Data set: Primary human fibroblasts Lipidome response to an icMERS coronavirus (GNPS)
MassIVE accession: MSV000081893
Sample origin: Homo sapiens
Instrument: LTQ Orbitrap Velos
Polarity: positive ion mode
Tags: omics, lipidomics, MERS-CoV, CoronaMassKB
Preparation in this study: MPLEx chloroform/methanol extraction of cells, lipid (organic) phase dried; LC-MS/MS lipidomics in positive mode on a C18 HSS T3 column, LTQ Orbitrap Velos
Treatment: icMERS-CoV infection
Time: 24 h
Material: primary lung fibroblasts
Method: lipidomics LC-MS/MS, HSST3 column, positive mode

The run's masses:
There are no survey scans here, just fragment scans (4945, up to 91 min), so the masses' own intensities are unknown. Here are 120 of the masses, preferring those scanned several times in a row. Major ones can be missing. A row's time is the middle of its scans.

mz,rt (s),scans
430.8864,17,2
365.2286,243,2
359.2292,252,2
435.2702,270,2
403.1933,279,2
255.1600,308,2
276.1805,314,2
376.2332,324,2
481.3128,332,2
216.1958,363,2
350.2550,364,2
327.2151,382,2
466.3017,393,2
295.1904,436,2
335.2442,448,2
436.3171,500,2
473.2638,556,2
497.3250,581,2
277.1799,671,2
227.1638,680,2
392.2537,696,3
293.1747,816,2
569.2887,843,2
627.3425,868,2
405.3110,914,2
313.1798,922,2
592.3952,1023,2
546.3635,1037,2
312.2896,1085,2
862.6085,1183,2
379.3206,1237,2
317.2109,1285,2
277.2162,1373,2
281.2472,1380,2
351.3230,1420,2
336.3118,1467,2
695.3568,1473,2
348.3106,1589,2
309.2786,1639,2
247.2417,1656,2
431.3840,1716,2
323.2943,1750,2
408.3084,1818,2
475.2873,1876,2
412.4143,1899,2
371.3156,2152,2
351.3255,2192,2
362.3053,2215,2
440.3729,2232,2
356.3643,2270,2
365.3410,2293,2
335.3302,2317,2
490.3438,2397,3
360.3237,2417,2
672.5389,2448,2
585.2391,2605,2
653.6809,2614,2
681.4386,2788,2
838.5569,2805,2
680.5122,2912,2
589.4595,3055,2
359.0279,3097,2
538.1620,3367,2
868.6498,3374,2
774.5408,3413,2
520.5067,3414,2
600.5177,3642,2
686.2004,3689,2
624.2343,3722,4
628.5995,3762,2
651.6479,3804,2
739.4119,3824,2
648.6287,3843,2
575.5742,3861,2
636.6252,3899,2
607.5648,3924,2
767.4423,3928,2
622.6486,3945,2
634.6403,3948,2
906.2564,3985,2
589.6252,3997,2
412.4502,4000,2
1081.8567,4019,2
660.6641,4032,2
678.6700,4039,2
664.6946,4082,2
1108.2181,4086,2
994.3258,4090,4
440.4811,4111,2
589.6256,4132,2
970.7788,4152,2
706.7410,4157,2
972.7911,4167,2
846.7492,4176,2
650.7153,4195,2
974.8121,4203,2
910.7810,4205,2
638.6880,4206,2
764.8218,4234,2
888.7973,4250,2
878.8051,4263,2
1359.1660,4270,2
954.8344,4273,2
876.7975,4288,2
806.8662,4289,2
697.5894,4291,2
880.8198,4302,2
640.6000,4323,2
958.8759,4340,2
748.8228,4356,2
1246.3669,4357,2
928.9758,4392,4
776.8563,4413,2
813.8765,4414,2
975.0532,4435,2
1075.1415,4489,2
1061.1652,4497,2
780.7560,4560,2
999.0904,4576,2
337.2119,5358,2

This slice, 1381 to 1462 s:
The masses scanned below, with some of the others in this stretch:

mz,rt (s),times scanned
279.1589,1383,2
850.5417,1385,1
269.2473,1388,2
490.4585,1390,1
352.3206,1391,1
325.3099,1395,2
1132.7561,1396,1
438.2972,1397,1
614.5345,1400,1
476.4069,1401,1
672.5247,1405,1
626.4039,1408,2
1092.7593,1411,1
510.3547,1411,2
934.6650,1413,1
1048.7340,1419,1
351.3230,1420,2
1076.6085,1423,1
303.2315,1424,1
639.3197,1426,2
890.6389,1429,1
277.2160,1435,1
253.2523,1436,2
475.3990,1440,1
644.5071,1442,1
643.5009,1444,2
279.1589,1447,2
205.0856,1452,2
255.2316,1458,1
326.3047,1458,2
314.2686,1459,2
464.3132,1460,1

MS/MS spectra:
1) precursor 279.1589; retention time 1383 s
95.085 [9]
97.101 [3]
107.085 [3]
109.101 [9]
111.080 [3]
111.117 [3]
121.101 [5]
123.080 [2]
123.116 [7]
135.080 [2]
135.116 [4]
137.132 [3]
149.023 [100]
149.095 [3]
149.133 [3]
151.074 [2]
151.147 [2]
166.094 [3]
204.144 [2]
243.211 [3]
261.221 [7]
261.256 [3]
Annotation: Likely formula C16H22O4 ([M+H]+, ion C16H23O4+). Estimated probability 0.93. Class: Benzene and substituted derivatives.
Fragment ions:
95.085 C7H11+
109.101 C8H13+
121.101 C9H13+
123.116 C9H15+
149.023 C8H5O3+

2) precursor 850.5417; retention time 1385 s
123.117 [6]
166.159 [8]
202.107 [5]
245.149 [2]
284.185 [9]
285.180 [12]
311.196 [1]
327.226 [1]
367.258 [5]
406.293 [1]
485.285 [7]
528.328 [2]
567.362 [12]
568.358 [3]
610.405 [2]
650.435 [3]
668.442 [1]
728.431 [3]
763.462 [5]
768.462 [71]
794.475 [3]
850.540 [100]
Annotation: Fragments with one fitting formula: 166.159 C11H20N+, 123.117 C9H15+.

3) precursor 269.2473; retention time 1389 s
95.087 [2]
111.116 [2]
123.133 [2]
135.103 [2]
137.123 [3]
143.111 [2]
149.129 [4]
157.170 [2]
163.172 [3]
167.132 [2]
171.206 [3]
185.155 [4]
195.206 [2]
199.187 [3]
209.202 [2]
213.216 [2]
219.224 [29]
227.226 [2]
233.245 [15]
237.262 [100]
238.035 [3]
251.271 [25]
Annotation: Composition C17H33O2+; not identified further. A better scan would help confirm this. Some main peaks are unassigned, so the spectrum may be mixed.

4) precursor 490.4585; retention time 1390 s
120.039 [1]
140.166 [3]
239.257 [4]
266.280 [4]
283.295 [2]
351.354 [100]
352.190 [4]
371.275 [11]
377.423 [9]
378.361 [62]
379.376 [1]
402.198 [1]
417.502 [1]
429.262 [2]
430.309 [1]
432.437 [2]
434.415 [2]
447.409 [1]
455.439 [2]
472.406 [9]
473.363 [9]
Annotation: Best ion formula, uncertain: C28H56N7+. A better scan would help confirm this.

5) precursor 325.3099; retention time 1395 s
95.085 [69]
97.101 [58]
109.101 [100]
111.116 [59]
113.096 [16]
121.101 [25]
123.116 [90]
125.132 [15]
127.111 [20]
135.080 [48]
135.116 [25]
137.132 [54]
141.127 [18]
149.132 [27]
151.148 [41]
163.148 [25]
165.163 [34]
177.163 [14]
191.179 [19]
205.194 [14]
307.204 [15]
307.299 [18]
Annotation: Likely formula C21H40O2 ([M+H]+, ion C21H41O2+). Estimated probability 0.90.
Fragment ions:
95.085 C7H11+
97.101 C7H13+
109.101 C8H13+
111.116 C8H15+
113.096 C7H13O+
121.101 C9H13+
123.116 C9H15+
125.132 C9H17+
127.111 C8H15O+
135.116 C10H15+
137.132 C10H17+
141.127 C9H17O+
149.132 C11H17+
151.148 C11H19+
163.148 C12H19+
165.163 C12H21+
177.163 C13H21+
307.299 C21H39O+ (loss of H2O)

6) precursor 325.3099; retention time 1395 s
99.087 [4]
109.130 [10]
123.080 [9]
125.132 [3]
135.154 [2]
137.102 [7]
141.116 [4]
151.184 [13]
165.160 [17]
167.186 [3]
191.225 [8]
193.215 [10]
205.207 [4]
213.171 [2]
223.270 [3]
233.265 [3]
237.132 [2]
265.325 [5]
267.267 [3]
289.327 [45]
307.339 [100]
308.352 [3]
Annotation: Composition C21H41O2+; not identified further. A better scan would help confirm this. Some main peaks are unassigned, so the spectrum may be mixed.

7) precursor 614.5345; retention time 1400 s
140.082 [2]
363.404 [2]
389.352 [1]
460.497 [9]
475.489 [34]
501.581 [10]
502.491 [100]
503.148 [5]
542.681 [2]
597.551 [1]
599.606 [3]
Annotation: Reads as inorganic or metal-containing ion. A better scan would help confirm this. Estimated probability 0.78.

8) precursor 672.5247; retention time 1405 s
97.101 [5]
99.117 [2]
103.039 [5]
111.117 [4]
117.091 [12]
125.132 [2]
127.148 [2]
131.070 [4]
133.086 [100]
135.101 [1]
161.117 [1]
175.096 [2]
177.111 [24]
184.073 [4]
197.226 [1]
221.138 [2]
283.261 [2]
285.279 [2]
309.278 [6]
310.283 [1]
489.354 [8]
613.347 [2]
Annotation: [M+NH4]+ of C34H70O11; a weak lead is CCCCCCCCCCCCCCOCCOCCOCCOCCOCCOCCOCCOCCOCCOCCO or something close to it. Estimated probability 0.52. Class: Organooxygen compounds.
Fragment ions:
97.101 C7H13+
103.039 C4H7O3+
117.091 C6H13O2+
133.086 C6H13O3+
177.111 C8H17O4+
309.278 C20H37O2+
Ranked candidates for C34H70O11 [M+NH4]+:
CCCCCCCCCCCCCCOCCOCCOCCOCCOCCOCCOCCOCCOCCOCCO, p=0.30
other, p=0.70

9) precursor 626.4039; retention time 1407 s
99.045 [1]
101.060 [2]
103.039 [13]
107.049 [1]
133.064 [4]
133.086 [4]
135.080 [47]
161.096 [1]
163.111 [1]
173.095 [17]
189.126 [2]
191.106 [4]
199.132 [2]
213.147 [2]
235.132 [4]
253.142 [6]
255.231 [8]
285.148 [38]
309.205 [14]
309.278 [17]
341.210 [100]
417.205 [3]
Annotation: Likely formula C37H52O7 ([M+NH4]+, ion C37H56NO7+). Estimated probability 0.94. Class: Benzene and substituted derivatives.
Fragment ions:
103.039 C4H7O3+
133.064 C9H9O+
135.080 C9H11O+
173.095 C12H13O+
253.142 C14H21O4+
255.231 C16H31O2+
285.148 C18H21O3+
309.205 C18H29O4+
309.278 C20H37O2+
341.210 C22H29O3+

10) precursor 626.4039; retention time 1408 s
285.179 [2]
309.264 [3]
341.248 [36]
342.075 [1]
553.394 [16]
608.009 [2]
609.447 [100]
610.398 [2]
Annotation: Composition C37H56NO7+; not identified further. A better scan would help confirm this. Some main peaks are unassigned, so the spectrum may be mixed.

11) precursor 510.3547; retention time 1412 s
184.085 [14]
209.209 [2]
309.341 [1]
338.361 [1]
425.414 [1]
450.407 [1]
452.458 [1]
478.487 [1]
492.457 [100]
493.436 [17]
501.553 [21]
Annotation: Best ion formula, uncertain: C25H53NO7P+. Some main peaks are unassigned, so the spectrum may be mixed.

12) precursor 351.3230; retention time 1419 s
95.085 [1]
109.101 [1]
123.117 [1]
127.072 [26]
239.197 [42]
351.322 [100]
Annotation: Likely formula C19H38N6 ([M+H]+, ion C19H39N6+). Estimated probability 0.80.
Fragment ions:
239.197 C11H23N6+
351.322 precursor
Ranked candidates for C19H38N6 [M+H]+:
CC(C)(C)CC(C)(C)Nc1nc(N)nc(NC(C)(C)CC(C)(C)C)n1 (in silico), p=0.18
other, p=0.82

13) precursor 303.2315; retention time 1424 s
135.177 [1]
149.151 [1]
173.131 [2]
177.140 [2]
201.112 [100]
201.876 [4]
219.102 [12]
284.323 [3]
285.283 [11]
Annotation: Composition C20H31O2+; not identified further. A better scan would help confirm this. Some main peaks are unassigned, so the spectrum may be mixed.

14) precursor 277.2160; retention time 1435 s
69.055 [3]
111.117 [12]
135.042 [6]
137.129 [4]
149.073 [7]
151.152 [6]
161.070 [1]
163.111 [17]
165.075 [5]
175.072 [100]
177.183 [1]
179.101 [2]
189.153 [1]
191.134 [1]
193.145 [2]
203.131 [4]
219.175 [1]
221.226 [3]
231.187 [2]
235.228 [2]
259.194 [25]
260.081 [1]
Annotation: Composition C18H29O2+; not identified further. A better scan would help confirm this. Some main peaks are unassigned, so the spectrum may be mixed.

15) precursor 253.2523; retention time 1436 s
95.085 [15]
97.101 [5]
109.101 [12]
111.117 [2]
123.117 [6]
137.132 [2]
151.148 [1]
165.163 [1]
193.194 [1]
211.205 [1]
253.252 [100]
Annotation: Composition C17H33O+; not identified further. Estimated probability 1.00.
Fragment ions:
95.085 C7H11+
97.101 C7H13+
109.101 C8H13+
111.117 C8H15+
123.117 C9H15+
137.132 C10H17+
151.148 C11H19+
211.205 C14H27O+ (loss of C3H6)
253.252 precursor
Ranked candidates for C17H34O2 [M+H-H2O]+:
1-hydroxyheptadecan-4-one, CCCCCCCCCCCCCC(=O)CCCO, p=0.11
2-hydroxyheptadecan-4-one, CCCCCCCCCCCCCC(=O)CC(C)O, p=0.09
4-hydroxyheptadecan-6-one, CCCCCCCCCCCC(=O)CC(O)CCC, p=0.09
FA 17:0, CCCCCCCCCCCCCCCCC(=O)O, p=0.05
other, p=0.66

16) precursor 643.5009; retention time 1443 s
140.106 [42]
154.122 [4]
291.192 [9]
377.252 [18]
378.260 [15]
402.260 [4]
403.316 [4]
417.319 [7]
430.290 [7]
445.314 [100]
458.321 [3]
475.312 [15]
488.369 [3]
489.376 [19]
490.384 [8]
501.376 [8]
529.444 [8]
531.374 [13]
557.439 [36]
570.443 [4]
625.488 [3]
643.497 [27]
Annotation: Ranked ion formulas (unconfirmed): C39H67N2O5+, score 0.35.

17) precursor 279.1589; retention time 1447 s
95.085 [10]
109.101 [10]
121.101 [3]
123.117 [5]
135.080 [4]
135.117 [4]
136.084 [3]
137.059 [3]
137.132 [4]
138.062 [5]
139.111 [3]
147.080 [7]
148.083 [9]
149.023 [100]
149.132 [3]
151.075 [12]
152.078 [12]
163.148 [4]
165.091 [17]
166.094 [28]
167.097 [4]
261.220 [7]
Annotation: Likely formula C16H22O4 ([M+H]+, ion C16H23O4+). Estimated probability 0.90. Class: Benzene and substituted derivatives.
Fragment ions:
95.085 C7H11+
109.101 C8H13+
123.117 C9H15+
135.080 C9H11O+
137.132 C10H17+
147.080 C10H11O+
149.023 C8H5O3+
151.075 C9H11O2+
163.148 C12H19+
165.091 C10H13O2+

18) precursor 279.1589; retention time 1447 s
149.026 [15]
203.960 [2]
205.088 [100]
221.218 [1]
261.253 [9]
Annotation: Composition C16H23O4+; not identified further. A better scan would help confirm this.

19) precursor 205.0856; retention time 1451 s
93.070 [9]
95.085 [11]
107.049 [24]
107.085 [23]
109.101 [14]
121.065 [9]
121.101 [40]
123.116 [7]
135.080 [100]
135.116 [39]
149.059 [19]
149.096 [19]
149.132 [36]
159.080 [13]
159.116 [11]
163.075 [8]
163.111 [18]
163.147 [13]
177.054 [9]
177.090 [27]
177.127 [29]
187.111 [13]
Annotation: Composition C12H13O3+; not identified further. Estimated probability 0.94.
Fragment ions:
93.070 C7H9+
107.049 C7H7O+ (loss of C5H6O2)
107.085 C8H11+ (loss of C4H2O3)
121.065 C8H9O+ (loss of C4H4O2)
121.101 C9H13+ (loss of C3O3)
135.080 C9H11O+ (loss of C3H2O2)
149.059 C9H9O2+ (loss of C3H4O)
149.096 C10H13O+ (loss of C2O2)
159.080 C11H11O+ (loss of CH2O2)
163.075 C10H11O2+ (loss of C2H2O)
177.054 C10H9O3+ (loss of C2H4)
177.090 C11H13O2+ (loss of CO)

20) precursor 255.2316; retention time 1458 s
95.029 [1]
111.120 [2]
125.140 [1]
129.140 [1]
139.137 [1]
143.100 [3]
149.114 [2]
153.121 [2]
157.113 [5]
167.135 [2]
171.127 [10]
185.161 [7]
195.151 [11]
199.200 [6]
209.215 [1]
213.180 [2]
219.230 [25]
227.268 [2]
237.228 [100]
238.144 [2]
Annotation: Composition C16H31O2+; not identified further. A better scan would help confirm this. Some main peaks are unassigned, so the spectrum may be mixed.

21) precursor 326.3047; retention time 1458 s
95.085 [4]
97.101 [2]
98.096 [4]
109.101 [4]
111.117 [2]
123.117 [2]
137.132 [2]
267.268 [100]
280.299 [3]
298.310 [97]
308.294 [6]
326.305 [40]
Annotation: Likely formula C20H39NO2 ([M+H]+, ion C20H40NO2+). Estimated probability 0.73.
Fragment ions:
95.085 C7H11+
98.096 C6H12N+
267.268 C18H35O+ (loss of C2H5NO)
298.310 C19H40NO+ (loss of CO)
308.294 C20H38NO+ (loss of H2O)
326.305 precursor
Ranked candidates for C20H39NO2 [M+H]+:
N-(2-oxoethyl)octadecanamide, CCCCCCCCCCCCCCCCCC(=O)NCC=O, p=0.17
other, p=0.83

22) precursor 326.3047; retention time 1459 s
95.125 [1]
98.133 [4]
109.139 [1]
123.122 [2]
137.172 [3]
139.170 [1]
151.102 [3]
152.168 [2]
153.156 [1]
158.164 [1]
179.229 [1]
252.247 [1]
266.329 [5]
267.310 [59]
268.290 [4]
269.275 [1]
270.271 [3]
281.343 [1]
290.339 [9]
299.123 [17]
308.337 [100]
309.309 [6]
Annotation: Best ion formula, uncertain: C20H40NO2+. Some main peaks are unassigned, so the spectrum may be mixed.

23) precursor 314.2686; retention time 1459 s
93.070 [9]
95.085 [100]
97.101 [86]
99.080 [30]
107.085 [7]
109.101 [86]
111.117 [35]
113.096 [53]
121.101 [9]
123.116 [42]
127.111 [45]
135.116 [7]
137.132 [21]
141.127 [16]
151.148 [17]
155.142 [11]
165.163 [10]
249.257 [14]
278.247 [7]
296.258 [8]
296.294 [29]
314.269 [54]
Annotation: Composition C18H36NO3+; not identified further. Estimated probability 1.00.
Fragment ions:
93.070 C7H9+
95.085 C7H11+
97.101 C7H13+
99.080 C6H11O+
107.085 C8H11+
109.101 C8H13+
111.117 C8H15+
113.096 C7H13O+
121.101 C9H13+
123.116 C9H15+
127.111 C8H15O+
135.116 C10H15+
137.132 C10H17+
141.127 C9H17O+
151.148 C11H19+
155.142 C10H19O+
165.163 C12H21+
278.247 C18H32NO+ (loss of 2 H2O)
296.258 C18H34NO2+ (loss of H2O)
314.269 precursor

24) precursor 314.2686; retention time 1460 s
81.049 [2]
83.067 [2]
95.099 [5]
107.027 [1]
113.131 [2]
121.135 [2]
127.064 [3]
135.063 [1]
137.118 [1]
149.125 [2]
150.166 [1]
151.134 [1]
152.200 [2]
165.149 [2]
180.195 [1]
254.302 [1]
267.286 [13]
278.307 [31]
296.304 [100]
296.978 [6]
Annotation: Best ion formula, uncertain: C18H36NO3+. A better scan would help confirm this. Some main peaks are unassigned, so the spectrum may be mixed.

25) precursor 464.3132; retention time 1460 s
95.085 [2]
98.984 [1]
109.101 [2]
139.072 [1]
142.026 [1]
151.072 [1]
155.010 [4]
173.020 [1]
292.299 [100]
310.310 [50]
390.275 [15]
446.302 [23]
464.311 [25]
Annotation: Lipid LPE O-18:2 (C23H46NO6P, [M+H]+); chains and positions are not fixed. Estimated probability 0.95.
Fragment ions:
155.010 C3H8O5P+
292.299 C20H38N+
310.310 C20H40NO+
390.275 C20H41NO4P+ (loss of C3H6O2)
446.302 C23H45NO5P+ (loss of H2O)
464.311 precursor

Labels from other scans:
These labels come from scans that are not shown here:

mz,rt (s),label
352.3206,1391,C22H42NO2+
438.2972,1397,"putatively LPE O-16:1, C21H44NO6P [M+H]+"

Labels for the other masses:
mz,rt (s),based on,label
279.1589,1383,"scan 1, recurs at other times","probably C16H22O4 [M+H]+ (perhaps background, or a peak's tail)"
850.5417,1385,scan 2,unknown
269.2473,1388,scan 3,probably C17H33O2+ (the spectrum may be mixed)
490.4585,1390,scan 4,tentatively C28H56N7+
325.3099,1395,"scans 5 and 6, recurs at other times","probably C21H40O2 [M+H]+ (perhaps background, or a peak's tail)"
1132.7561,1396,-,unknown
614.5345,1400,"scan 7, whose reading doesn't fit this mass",unknown
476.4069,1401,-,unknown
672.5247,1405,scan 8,"tentatively CCCCCCCCCCCCCCOCCOCCOCCOCCOCCOCCOCCOCCOCCOCCO or an isomer, C34H70O11 [M+NH4]+, usually a lab contaminant"
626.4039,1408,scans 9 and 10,probably C37H52O7 [M+NH4]+
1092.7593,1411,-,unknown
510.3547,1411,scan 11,tentatively C25H53NO7P+ (the spectrum may be mixed)
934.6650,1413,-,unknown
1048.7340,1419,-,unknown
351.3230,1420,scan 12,probably C19H38N6 [M+H]+
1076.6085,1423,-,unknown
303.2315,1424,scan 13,probably C20H31O2+ (the spectrum may be mixed)
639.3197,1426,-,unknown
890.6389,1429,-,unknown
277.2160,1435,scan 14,probably C18H29O2+ (the spectrum may be mixed)
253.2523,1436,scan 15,C17H33O+
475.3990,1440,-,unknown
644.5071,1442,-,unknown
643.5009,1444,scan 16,unknown
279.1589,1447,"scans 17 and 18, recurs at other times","probably C16H22O4 [M+H]+ (perhaps background, or a peak's tail)"
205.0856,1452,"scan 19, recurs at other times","C12H13O3+ (perhaps background, or a peak's tail)"
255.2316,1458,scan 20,probably C16H31O2+ (the spectrum may be mixed)
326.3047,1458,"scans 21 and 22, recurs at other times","probably C20H39NO2 [M+H]+ (perhaps background, or a peak's tail)"
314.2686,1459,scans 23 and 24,C18H36NO3+
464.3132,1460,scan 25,"LPE O-18:2, C23H46NO6P [M+H]+"